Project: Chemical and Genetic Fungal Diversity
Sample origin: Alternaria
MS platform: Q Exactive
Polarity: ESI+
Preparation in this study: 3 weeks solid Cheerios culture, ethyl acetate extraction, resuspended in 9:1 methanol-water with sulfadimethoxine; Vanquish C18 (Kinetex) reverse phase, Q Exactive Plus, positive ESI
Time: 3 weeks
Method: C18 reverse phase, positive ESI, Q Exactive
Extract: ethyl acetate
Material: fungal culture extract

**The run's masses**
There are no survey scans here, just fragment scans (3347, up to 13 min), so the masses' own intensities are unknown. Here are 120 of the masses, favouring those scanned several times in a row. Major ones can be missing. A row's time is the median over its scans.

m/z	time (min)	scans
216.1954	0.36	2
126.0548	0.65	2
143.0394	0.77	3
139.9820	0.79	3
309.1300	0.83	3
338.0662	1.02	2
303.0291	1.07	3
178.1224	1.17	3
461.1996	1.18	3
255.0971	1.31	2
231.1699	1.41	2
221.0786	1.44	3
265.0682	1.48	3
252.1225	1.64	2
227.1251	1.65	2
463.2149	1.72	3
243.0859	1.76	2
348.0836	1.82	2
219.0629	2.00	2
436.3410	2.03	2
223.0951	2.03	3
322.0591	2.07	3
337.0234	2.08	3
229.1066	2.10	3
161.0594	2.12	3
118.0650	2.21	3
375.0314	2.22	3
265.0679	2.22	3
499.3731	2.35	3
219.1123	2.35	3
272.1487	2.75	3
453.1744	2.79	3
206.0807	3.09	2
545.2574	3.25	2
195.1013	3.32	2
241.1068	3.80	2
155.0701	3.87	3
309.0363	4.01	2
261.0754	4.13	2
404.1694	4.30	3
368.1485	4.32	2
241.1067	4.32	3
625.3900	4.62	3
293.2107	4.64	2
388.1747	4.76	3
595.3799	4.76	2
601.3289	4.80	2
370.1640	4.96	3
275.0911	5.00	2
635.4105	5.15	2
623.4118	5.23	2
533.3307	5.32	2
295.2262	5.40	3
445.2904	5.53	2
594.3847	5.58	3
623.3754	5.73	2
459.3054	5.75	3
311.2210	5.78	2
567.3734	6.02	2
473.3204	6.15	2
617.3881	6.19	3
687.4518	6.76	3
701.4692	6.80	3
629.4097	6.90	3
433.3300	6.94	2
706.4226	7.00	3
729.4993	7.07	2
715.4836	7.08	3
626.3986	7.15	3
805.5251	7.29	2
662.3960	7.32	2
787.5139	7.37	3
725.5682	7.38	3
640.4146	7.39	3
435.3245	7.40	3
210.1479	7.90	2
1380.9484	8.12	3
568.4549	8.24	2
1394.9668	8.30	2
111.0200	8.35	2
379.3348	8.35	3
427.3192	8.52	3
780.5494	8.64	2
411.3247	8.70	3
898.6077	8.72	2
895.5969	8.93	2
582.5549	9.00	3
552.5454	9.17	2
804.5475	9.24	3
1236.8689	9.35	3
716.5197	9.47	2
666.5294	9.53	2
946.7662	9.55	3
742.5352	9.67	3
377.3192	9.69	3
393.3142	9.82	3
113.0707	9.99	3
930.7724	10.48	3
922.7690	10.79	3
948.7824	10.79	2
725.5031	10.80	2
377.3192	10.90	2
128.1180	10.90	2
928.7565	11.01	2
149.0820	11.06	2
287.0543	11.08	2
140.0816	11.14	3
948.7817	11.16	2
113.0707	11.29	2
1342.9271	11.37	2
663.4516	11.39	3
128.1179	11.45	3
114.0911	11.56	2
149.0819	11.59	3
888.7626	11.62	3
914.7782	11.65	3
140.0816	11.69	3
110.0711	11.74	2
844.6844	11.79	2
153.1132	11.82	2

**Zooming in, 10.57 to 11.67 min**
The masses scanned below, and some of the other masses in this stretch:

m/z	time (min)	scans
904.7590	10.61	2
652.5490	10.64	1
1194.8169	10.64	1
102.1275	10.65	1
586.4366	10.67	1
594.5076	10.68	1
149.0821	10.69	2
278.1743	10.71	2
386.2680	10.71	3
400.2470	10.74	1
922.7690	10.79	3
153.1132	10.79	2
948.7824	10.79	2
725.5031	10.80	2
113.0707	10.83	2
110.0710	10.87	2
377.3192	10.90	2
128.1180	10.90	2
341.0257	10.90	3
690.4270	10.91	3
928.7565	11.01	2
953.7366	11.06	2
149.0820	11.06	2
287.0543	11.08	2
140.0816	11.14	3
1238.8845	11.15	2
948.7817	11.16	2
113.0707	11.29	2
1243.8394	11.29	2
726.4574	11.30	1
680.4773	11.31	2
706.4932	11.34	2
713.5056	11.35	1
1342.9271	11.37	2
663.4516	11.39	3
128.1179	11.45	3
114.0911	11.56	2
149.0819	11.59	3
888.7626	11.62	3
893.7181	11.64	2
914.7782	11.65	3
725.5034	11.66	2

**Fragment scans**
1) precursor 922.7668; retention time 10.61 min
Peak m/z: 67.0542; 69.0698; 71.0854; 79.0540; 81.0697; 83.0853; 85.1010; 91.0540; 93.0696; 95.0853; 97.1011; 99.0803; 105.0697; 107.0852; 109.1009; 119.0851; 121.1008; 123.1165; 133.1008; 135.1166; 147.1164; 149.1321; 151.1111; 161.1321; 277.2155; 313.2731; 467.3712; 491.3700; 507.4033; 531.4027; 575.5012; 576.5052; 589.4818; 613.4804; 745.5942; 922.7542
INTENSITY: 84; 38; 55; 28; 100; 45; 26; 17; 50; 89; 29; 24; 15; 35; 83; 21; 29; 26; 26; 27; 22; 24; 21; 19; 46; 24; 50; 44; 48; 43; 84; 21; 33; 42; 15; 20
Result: Best ion formula, uncertain: C55H104NO9+.
Peak formulas, by exact mass: 589.4818: C37H65O5+; 575.5012: C37H67O4+; 507.4033: C31H55O5+; 491.3700: C30H51O5+; 467.3712: C28H51O5+; 313.2731: C19H37O3+; 277.2155: C18H29O2+; 161.1321: C12H17+; 151.1111: C10H15O+; 149.1321: C11H17+; 147.1164: C11H15+; 135.1166: C10H15+; 133.1008: C10H13+; 123.1165: C9H15+; 121.1008: C9H13+; 119.0851: C9H11+; 109.1009: C8H13+; 107.0852: C8H11+; 105.0697: C8H9+; 99.0803: C6H11O+; 97.1011: C7H13+; 95.0853: C7H11+; 93.0696: C7H9+; 91.0540: C7H7+; 85.1010: C6H13+; 83.0853: C6H11+; 81.0697: C6H9+; 79.0540: C6H7+; 71.0854: C5H11+; 69.0698: C5H9+; 67.0542: C5H7+

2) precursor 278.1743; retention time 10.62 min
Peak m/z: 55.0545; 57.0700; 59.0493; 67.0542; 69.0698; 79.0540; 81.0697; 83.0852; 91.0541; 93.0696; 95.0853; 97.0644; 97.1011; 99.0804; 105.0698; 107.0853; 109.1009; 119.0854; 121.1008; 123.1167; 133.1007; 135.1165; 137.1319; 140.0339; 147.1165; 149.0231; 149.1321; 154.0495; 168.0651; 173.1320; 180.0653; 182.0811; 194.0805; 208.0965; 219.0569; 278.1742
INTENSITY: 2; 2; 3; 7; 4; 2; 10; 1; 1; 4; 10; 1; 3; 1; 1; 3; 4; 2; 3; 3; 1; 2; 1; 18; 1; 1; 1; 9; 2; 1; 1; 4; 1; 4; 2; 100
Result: C16H24NO3+; most likely C16H23NO3 as [M+H]+. No structure assigned.
Candidates for C16H23NO3 [M+H]+, with the chance of each: 0.33 Cordypyridone B, C=CC1(C)CC(C)CC(C)C1c1c(O)ccn(O)c1=O; 0.16 CC1CC(C)C2c3c(ccn(O)c3=O)OC(C)C2(C)C1; 0.12 C=CCC1CC(C)CC(C)C1c1c(O)ccn(O)c1=O; 0.10 Hypocrellutin A, CC1CC(C)C2c3c(ccn(O)c3=O)OC(C)(C1)C2C; 0.29 other
Peak formulas, by exact mass: 278.1742: C16H24NO3+ precursor; 208.0965: C11H14NO3+ (C5H10 lost); 194.0805: C10H12NO3+ (C6H12 lost); 182.0811: C9H12NO3+ (C7H12 lost); 173.1320: C13H17+; 168.0651: C8H10NO3+; 154.0495: C7H8NO3+; 149.1321: C11H17+; 147.1165: C11H15+; 140.0339: C6H6NO3+; 137.1319: C10H17+; 135.1165: C10H15+; 123.1167: C9H15+; 121.1008: C9H13+; 119.0854: C9H11+; 109.1009: C8H13+; 107.0853: C8H11+; 99.0804: C6H11O+; 97.1011: C7H13+; 95.0853: C7H11+; 93.0696: C7H9+; 91.0541: C7H7+; 83.0852: C6H11+; 81.0697: C6H9+; 79.0540: C6H7+; 69.0698: C5H9+; 67.0542: C5H7+; 59.0493: C3H7O+; 57.0700: C4H9+; 55.0545: C4H7+

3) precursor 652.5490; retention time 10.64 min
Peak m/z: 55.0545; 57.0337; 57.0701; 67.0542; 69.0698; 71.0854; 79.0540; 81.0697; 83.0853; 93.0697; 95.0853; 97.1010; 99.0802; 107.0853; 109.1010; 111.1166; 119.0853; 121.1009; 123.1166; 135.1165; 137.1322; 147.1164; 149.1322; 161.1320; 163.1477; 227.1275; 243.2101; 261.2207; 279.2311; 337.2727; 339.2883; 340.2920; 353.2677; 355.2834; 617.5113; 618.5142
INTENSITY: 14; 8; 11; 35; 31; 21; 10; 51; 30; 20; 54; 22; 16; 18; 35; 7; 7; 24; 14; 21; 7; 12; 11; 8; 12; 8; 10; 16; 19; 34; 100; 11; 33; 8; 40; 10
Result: Best ion formula, uncertain: C39H74NO6+.
Peak formulas, by exact mass: 617.5113: C39H69O5+ (H2O + NH3 lost); 355.2834: C21H39O4+; 353.2677: C21H37O4+; 339.2883: C21H39O3+; 337.2727: C21H37O3+; 279.2311: C18H31O2+; 261.2207: C18H29O+; 243.2101: C18H27+; 227.1275: C12H19O4+; 163.1477: C12H19+; 161.1320: C12H17+; 149.1322: C11H17+; 147.1164: C11H15+; 137.1322: C10H17+; 135.1165: C10H15+; 123.1166: C9H15+; 121.1009: C9H13+; 119.0853: C9H11+; 111.1166: C8H15+; 109.1010: C8H13+; 107.0853: C8H11+; 99.0802: C6H11O+; 97.1010: C7H13+; 95.0853: C7H11+; 93.0697: C7H9+; 83.0853: C6H11+; 81.0697: C6H9+; 79.0540: C6H7+; 71.0854: C5H11+; 69.0698: C5H9+; 67.0542: C5H7+; 57.0701: C4H9+; 57.0337: C3H5O+; 55.0545: C4H7+

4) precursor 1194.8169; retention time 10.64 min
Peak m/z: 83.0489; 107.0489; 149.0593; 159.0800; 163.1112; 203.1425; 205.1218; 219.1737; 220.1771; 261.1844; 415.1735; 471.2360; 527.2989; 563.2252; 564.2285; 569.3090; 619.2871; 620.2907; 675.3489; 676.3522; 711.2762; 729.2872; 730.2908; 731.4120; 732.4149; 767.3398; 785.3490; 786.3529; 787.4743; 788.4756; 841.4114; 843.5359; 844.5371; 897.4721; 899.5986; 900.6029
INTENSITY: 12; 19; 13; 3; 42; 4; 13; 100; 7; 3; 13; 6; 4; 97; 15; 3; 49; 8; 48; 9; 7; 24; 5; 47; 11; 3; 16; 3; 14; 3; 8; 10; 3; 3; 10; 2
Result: [M+NH4]+ of C73H108O12, probably Antioxidant 1010, CC(C)(C)c1cc(CCC(=O)OCC(COC(=O)CCc2cc(C(C)(C)C)c(O)c(C(C)(C)C)c2)(COC(=O)CCc2cc(C(C)(C)C)c(O)c(C(C)(C)C)c2)COC(=O)CCc2cc(C(C)(C)C)c(O)c(C(C)(C)C)c2)cc(C(C)(C)C)c1O.
Candidates for C73H108O12 [M+NH4]+, with the chance of each: 0.84 Antioxidant 1010, CC(C)(C)c1cc(CCC(=O)OCC(COC(=O)CCc2cc(C(C)(C)C)c(O)c(C(C)(C)C)c2)(COC(=O)CCc2cc(C(C)(C)C)c(O)c(C(C)(C)C)c2)COC(=O)CCc2cc(C(C)(C)C)c(O)c(C(C)(C)C)c2)cc(C(C)(C)C)c1O; 0.16 other
Peak formulas, by exact mass: 899.5986: C56H83O9+; 843.5359: C52H75O9+; 841.4114: C49H61O12+; 787.4743: C48H67O9+; 785.3490: C45H53O12+; 731.4120: C44H59O9+; 729.2872: C41H45O12+; 675.3489: C40H51O9+; 471.2360: C27H35O7+; 415.1735: C23H27O7+; 219.1737: C15H23O+; 205.1218: C13H17O2+; 163.1112: C11H15O+; 149.0593: C9H9O2+; 107.0489: C7H7O+ hydroxybenzyl; 83.0489: C5H7O+

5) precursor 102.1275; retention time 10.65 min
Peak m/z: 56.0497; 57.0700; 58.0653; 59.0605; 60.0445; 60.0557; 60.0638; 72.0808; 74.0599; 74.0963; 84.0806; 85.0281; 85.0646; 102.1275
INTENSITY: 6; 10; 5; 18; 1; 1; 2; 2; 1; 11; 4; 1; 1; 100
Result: Composition C6H16N+; not identified further.

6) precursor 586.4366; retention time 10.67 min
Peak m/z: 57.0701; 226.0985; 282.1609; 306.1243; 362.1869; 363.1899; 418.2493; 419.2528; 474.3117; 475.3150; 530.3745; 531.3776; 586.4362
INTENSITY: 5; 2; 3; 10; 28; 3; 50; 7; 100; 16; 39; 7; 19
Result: C36H61NO3P+; most likely C36H60NO3P as [M+H]+. No structure assigned.
Candidates for C36H60NO3P [M+H]+, with the chance of each: 0.11 CCCCN(CCCC)P(=O)(Oc1ccc(C(C)(C)C)cc1C(C)(C)C)Oc1ccc(C(C)(C)C)cc1C(C)(C)C (in silico); 0.03 CC(C)(C)c1cc(C(C)(C)C)c(OP(N)(=O)Oc2c(C(C)(C)C)cc(C(C)(C)C)cc2C(C)(C)C)c(C(C)(C)C)c1 (in silico); 0.86 other
Peak formulas, by exact mass: 586.4362: C36H61NO3P+ precursor; 530.3745: C32H53NO3P+ (C4H8 lost); 474.3117: C28H45NO3P+; 418.2493: C24H37NO3P+; 362.1869: C20H29NO3P+; 306.1243: C16H21NO3P+; 57.0701: C4H9+

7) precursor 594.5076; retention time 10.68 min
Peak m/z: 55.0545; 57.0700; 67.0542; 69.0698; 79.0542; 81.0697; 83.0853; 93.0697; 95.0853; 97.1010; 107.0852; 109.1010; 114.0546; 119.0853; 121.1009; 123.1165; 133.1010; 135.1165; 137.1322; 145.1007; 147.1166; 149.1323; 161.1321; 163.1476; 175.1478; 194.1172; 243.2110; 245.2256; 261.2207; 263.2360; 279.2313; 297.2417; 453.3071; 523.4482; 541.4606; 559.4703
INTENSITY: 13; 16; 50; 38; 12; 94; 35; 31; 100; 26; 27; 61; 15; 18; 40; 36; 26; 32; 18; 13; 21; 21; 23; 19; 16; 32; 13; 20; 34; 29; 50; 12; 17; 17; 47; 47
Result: Best ion formula, uncertain: C36H68NO5+.
Peak formulas, by exact mass: 559.4703: C36H63O4+ (H2O + NH3 lost); 541.4606: C36H61O3+ (2 H2O + NH3 lost); 523.4482: C36H59O2+; 297.2417: C18H33O3+; 279.2313: C18H31O2+; 263.2360: C18H31O+; 261.2207: C18H29O+; 245.2256: C18H29+; 243.2110: C18H27+; 194.1172: C11H16NO2+; 175.1478: C13H19+; 163.1476: C12H19+; 161.1321: C12H17+; 149.1323: C11H17+; 147.1166: C11H15+; 145.1007: C11H13+; 137.1322: C10H17+; 135.1165: C10H15+; 133.1010: C10H13+; 123.1165: C9H15+; 121.1009: C9H13+; 119.0853: C9H11+; 109.1010: C8H13+; 107.0852: C8H11+; 97.1010: C7H13+; 95.0853: C7H11+; 93.0697: C7H9+; 83.0853: C6H11+; 81.0697: C6H9+; 79.0542: C6H7+; 69.0698: C5H9+; 67.0542: C5H7+; 57.0700: C4H9+; 55.0545: C4H7+

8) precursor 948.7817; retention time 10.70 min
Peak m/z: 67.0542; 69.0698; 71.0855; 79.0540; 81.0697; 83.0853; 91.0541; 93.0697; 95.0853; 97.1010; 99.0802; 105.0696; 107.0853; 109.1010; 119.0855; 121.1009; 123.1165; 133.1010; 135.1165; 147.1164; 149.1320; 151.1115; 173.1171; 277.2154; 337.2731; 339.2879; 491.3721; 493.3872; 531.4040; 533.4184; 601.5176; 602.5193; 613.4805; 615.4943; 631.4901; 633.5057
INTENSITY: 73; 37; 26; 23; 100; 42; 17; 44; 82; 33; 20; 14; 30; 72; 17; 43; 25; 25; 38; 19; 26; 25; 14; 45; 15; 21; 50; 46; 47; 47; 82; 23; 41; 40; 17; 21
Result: Best ion formula, uncertain: C57H106NO9+.
Peak formulas, by exact mass: 633.5057: C39H69O6+; 631.4901: C39H67O6+; 601.5176: C39H69O4+; 533.4184: C33H57O5+; 531.4040: C33H55O5+; 493.3872: C30H53O5+; 491.3721: C30H51O5+; 339.2879: C21H39O3+; 337.2731: C21H37O3+; 277.2154: C18H29O2+; 173.1171: C9H17O3+; 151.1115: C10H15O+; 149.1320: C11H17+; 147.1164: C11H15+; 135.1165: C10H15+; 133.1010: C10H13+; 123.1165: C9H15+; 121.1009: C9H13+; 119.0855: C9H11+; 109.1010: C8H13+; 107.0853: C8H11+; 105.0696: C8H9+; 99.0802: C6H11O+; 97.1010: C7H13+; 95.0853: C7H11+; 93.0697: C7H9+; 91.0541: C7H7+; 83.0853: C6H11+; 81.0697: C6H9+; 79.0540: C6H7+; 71.0855: C5H11+; 69.0698: C5H9+; 67.0542: C5H7+

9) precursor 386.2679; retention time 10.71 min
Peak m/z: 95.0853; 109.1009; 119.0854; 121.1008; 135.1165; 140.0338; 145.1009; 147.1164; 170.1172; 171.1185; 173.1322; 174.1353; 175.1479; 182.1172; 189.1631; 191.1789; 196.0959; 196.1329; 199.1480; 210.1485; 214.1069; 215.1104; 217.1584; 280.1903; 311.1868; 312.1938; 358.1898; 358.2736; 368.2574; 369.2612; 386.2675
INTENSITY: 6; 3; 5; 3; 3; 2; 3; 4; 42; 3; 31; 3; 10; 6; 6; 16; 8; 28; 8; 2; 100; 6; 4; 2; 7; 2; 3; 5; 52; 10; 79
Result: C24H36NO3+; most likely C24H35NO3 as [M+H]+. No structure assigned.
Peak formulas, by exact mass: 386.2675: C24H36NO3+ precursor; 368.2574: C24H34NO2+ (H2O lost); 358.2736: C23H36NO2+ (CO lost); 199.1480: C15H19+; 196.1329: C11H18NO2+; 196.0959: C10H14NO3+; 191.1789: C14H23+; 189.1631: C14H21+; 182.1172: C10H16NO2+; 175.1479: C13H19+; 173.1322: C13H17+; 170.1172: C9H16NO2+; 147.1164: C11H15+; 119.0854: C9H11+; 95.0853: C7H11+

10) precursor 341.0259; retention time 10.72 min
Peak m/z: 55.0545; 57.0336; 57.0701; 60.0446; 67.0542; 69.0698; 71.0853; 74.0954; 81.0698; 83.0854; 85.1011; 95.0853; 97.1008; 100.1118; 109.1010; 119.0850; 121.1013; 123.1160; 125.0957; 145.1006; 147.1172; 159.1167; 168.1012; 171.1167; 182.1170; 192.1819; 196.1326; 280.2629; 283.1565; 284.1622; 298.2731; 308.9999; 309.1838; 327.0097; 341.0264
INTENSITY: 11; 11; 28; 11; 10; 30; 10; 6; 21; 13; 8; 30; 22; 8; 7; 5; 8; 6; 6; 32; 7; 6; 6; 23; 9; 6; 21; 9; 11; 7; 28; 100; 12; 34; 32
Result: C15H10NaO8+; most likely C15H10O8 as [M+Na]+. No structure assigned.

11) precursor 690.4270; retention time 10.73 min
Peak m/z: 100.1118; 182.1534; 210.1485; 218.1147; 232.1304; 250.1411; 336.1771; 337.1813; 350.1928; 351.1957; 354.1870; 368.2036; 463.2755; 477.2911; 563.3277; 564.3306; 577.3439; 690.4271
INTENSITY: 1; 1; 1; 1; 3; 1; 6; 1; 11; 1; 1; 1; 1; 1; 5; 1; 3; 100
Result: C35H61N3NaO9+; most likely C35H61N3O9 as [M+Na]+. No structure assigned.
Peak formulas, by exact mass: 690.4271: C35H61N3NaO9+ precursor; 577.3439: C29H50N2NaO8+; 563.3277: C28H48N2NaO8+; 477.2911: C24H42N2NaO6+; 463.2755: C23H40N2NaO6+; 250.1411: C12H21NNaO3+; 232.1304: C12H19NNaO2+; 218.1147: C11H17NNaO2+; 210.1485: C12H20NO2+; 182.1534: C11H20NO+; 100.1118: C6H14N+

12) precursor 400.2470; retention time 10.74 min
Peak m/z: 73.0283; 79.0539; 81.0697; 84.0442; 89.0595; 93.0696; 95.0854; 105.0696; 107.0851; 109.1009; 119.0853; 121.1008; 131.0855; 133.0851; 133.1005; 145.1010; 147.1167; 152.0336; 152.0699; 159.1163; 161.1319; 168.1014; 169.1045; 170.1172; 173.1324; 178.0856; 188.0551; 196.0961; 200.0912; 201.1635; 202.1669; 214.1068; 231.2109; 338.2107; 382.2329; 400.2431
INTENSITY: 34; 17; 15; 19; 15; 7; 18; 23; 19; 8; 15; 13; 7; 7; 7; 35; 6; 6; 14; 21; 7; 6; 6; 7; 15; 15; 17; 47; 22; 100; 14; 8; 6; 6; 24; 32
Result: C24H34NO4+; most likely C24H33NO4 as [M+H]+. No structure assigned.
Peak formulas, by exact mass: 400.2431: C24H34NO4+ precursor; 338.2107: C22H28NO2+ (C2H6O2 lost); 231.2109: C17H27+; 214.1068: C10H16NO4+; 201.1635: C15H21+; 200.0912: C9H14NO4+; 196.0961: C10H14NO3+; 178.0856: C10H12NO2+; 173.1324: C13H17+; 170.1172: C9H16NO2+; 168.1014: C9H14NO2+; 161.1319: C12H17+; 159.1163: C12H15+; 152.0699: C8H10NO2+; 152.0336: C7H6NO3+; 147.1167: C11H15+; 145.1010: C11H13+; 133.1005: C10H13+; 131.0855: C10H11+; 121.1008: C9H13+; 119.0853: C9H11+; 109.1009: C8H13+; 107.0851: C8H11+; 105.0696: C8H9+; 95.0854: C7H11+; 93.0696: C7H9+; 84.0442: C4H6NO+; 81.0697: C6H9+; 79.0539: C6H7+; 73.0283: C3H5O2+

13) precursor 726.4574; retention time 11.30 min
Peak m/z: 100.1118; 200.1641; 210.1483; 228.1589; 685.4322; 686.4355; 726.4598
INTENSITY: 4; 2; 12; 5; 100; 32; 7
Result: Candidate ion formulas, none certain: C42H64NO9+, score 0.23. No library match.

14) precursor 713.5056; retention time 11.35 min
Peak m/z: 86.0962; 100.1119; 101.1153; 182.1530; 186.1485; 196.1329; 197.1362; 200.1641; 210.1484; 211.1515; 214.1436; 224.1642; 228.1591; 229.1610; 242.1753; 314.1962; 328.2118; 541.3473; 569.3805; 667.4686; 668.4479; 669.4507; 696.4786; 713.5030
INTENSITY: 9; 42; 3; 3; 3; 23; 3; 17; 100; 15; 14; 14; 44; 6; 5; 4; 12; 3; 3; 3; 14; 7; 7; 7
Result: C37H69N4O9+; most likely C37H65N3O9 as [M+NH4]+. No structure assigned.
Candidates for C37H65N3O9 [M+NH4]+, with the chance of each: 0.06 CCC(C)C1C(=O)OC(C(C)C)C(=O)N(C)C(C(C)CC)C(=O)OC(C(C)C)C(=O)N(C)C(C(C)CC)C(=O)OC(CC(C)C)C(=O)N1C (in silico); 0.05 CCC(C)C1OC(=O)C(C(C)C)N(C)C(=O)C(C(C)CC)OC(=O)C(C(C)C)N(C)C(=O)C(C(C)CC)OC(=O)C(CC(C)C)N(C)C1=O; 0.03 CCC(C)C1OC(=O)C(C(C)CC)N(C)C(=O)C(C(C)C)OC(=O)C(C(C)CC)N(C)C(=O)C(C(C)C)OC(=O)C(C(C)CC)N(C)C1=O (in silico); 0.86 other
Peak formulas, by exact mass: 713.5030: C37H69N4O9+ precursor; 696.4786: C37H66N3O9+ (NH3 lost); 668.4479: C35H62N3O9+ (C2H7N lost); 328.2118: C17H30NO5+; 314.1962: C16H28NO5+; 242.1753: C13H24NO3+; 228.1591: C12H22NO3+; 224.1642: C13H22NO2+; 214.1436: C11H20NO3+; 210.1484: C12H20NO2+; 200.1641: C11H22NO2+; 196.1329: C11H18NO2+; 100.1119: C6H14N+; 86.0962: C5H12N+

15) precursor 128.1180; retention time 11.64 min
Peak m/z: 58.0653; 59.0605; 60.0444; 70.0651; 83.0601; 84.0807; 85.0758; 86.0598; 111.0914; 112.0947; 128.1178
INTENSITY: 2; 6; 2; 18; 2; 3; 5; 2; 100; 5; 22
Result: Composition C6H14N3+; not identified further.
Candidates for C6H13N3 [M+H]+, with the chance of each: 0.12 (2-methyl-1,4,5,6-tetrahydropyrimidin-6-yl)methanamine, CC1=NCCC(CN)N1; 0.06 3-(3-aminopropylamino)propanenitrile, N#CCCNCCCN; 0.82 other
Peak formulas, by exact mass: 128.1178: C6H14N3+ precursor; 111.0914: C6H11N2+ (NH3 lost); 85.0758: C4H9N2+ (C2H5N lost); 70.0651: C4H8N+ (C2H6N2 lost); 59.0605: C2H7N2+ (C4H7N lost)

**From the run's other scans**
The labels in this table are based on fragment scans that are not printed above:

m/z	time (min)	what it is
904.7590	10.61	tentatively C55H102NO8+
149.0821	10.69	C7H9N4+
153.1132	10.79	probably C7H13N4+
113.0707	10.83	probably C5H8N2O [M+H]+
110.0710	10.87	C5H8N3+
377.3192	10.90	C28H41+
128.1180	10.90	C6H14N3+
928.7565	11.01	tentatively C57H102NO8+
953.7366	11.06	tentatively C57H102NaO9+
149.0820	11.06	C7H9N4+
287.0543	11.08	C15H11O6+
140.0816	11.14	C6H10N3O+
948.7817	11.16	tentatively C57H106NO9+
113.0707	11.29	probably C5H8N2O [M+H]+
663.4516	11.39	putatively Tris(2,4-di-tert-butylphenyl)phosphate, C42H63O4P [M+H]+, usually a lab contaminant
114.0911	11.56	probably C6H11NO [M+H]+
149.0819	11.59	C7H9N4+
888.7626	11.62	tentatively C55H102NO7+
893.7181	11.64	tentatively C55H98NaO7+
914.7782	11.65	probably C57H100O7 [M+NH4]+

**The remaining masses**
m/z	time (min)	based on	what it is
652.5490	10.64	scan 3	tentatively C39H74NO6+
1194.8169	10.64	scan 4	likely Antioxidant 1010, C73H108O12 [M+NH4]+, usually a lab contaminant
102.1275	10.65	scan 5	probably C6H16N+
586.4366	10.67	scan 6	probably C36H60NO3P [M+H]+
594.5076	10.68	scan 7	tentatively C36H68NO5+
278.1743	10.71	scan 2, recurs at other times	probably C16H23NO3 [M+H]+ (perhaps background, or a peak's tail)
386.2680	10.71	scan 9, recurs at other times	probably C24H35NO3 [M+H]+ (perhaps background, or a peak's tail)
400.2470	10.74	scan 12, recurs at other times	probably C24H33NO4 [M+H]+ (perhaps background, or a peak's tail)
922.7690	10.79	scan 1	tentatively C55H104NO9+
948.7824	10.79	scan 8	tentatively C57H106NO9+
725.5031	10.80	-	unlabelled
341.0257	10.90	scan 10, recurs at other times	probably C15H10O8 [M+Na]+ (perhaps background, or a peak's tail)
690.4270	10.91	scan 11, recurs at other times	probably C35H61N3O9 [M+Na]+ (perhaps background, or a peak's tail)
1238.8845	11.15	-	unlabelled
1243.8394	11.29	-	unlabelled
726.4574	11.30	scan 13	unlabelled
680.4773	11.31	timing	probably [M+NH4]+ of the molecule that gives 663.4516 (putatively Tris(2,4-di-tert-butylphenyl)phosphate), usually a lab contaminant
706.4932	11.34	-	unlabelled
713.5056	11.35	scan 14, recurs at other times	probably C37H65N3O9 [M+NH4]+ (perhaps background, or a peak's tail)
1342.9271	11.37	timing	probably [2M+NH4]+ of the molecule that gives 663.4516 (putatively Tris(2,4-di-tert-butylphenyl)phosphate), usually a lab contaminant
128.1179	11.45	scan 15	C6H14N3+
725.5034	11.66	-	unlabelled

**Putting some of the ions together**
- At 11.39 min, 3 masses probably come from one molecule, putatively Tris(2,4-di-tert-butylphenyl)phosphate (C42H63O4P), usually a lab contaminant: 663.4516 [M+H]+, 680.4773 [M+NH4]+ and 1342.9271 [2M+NH4]+.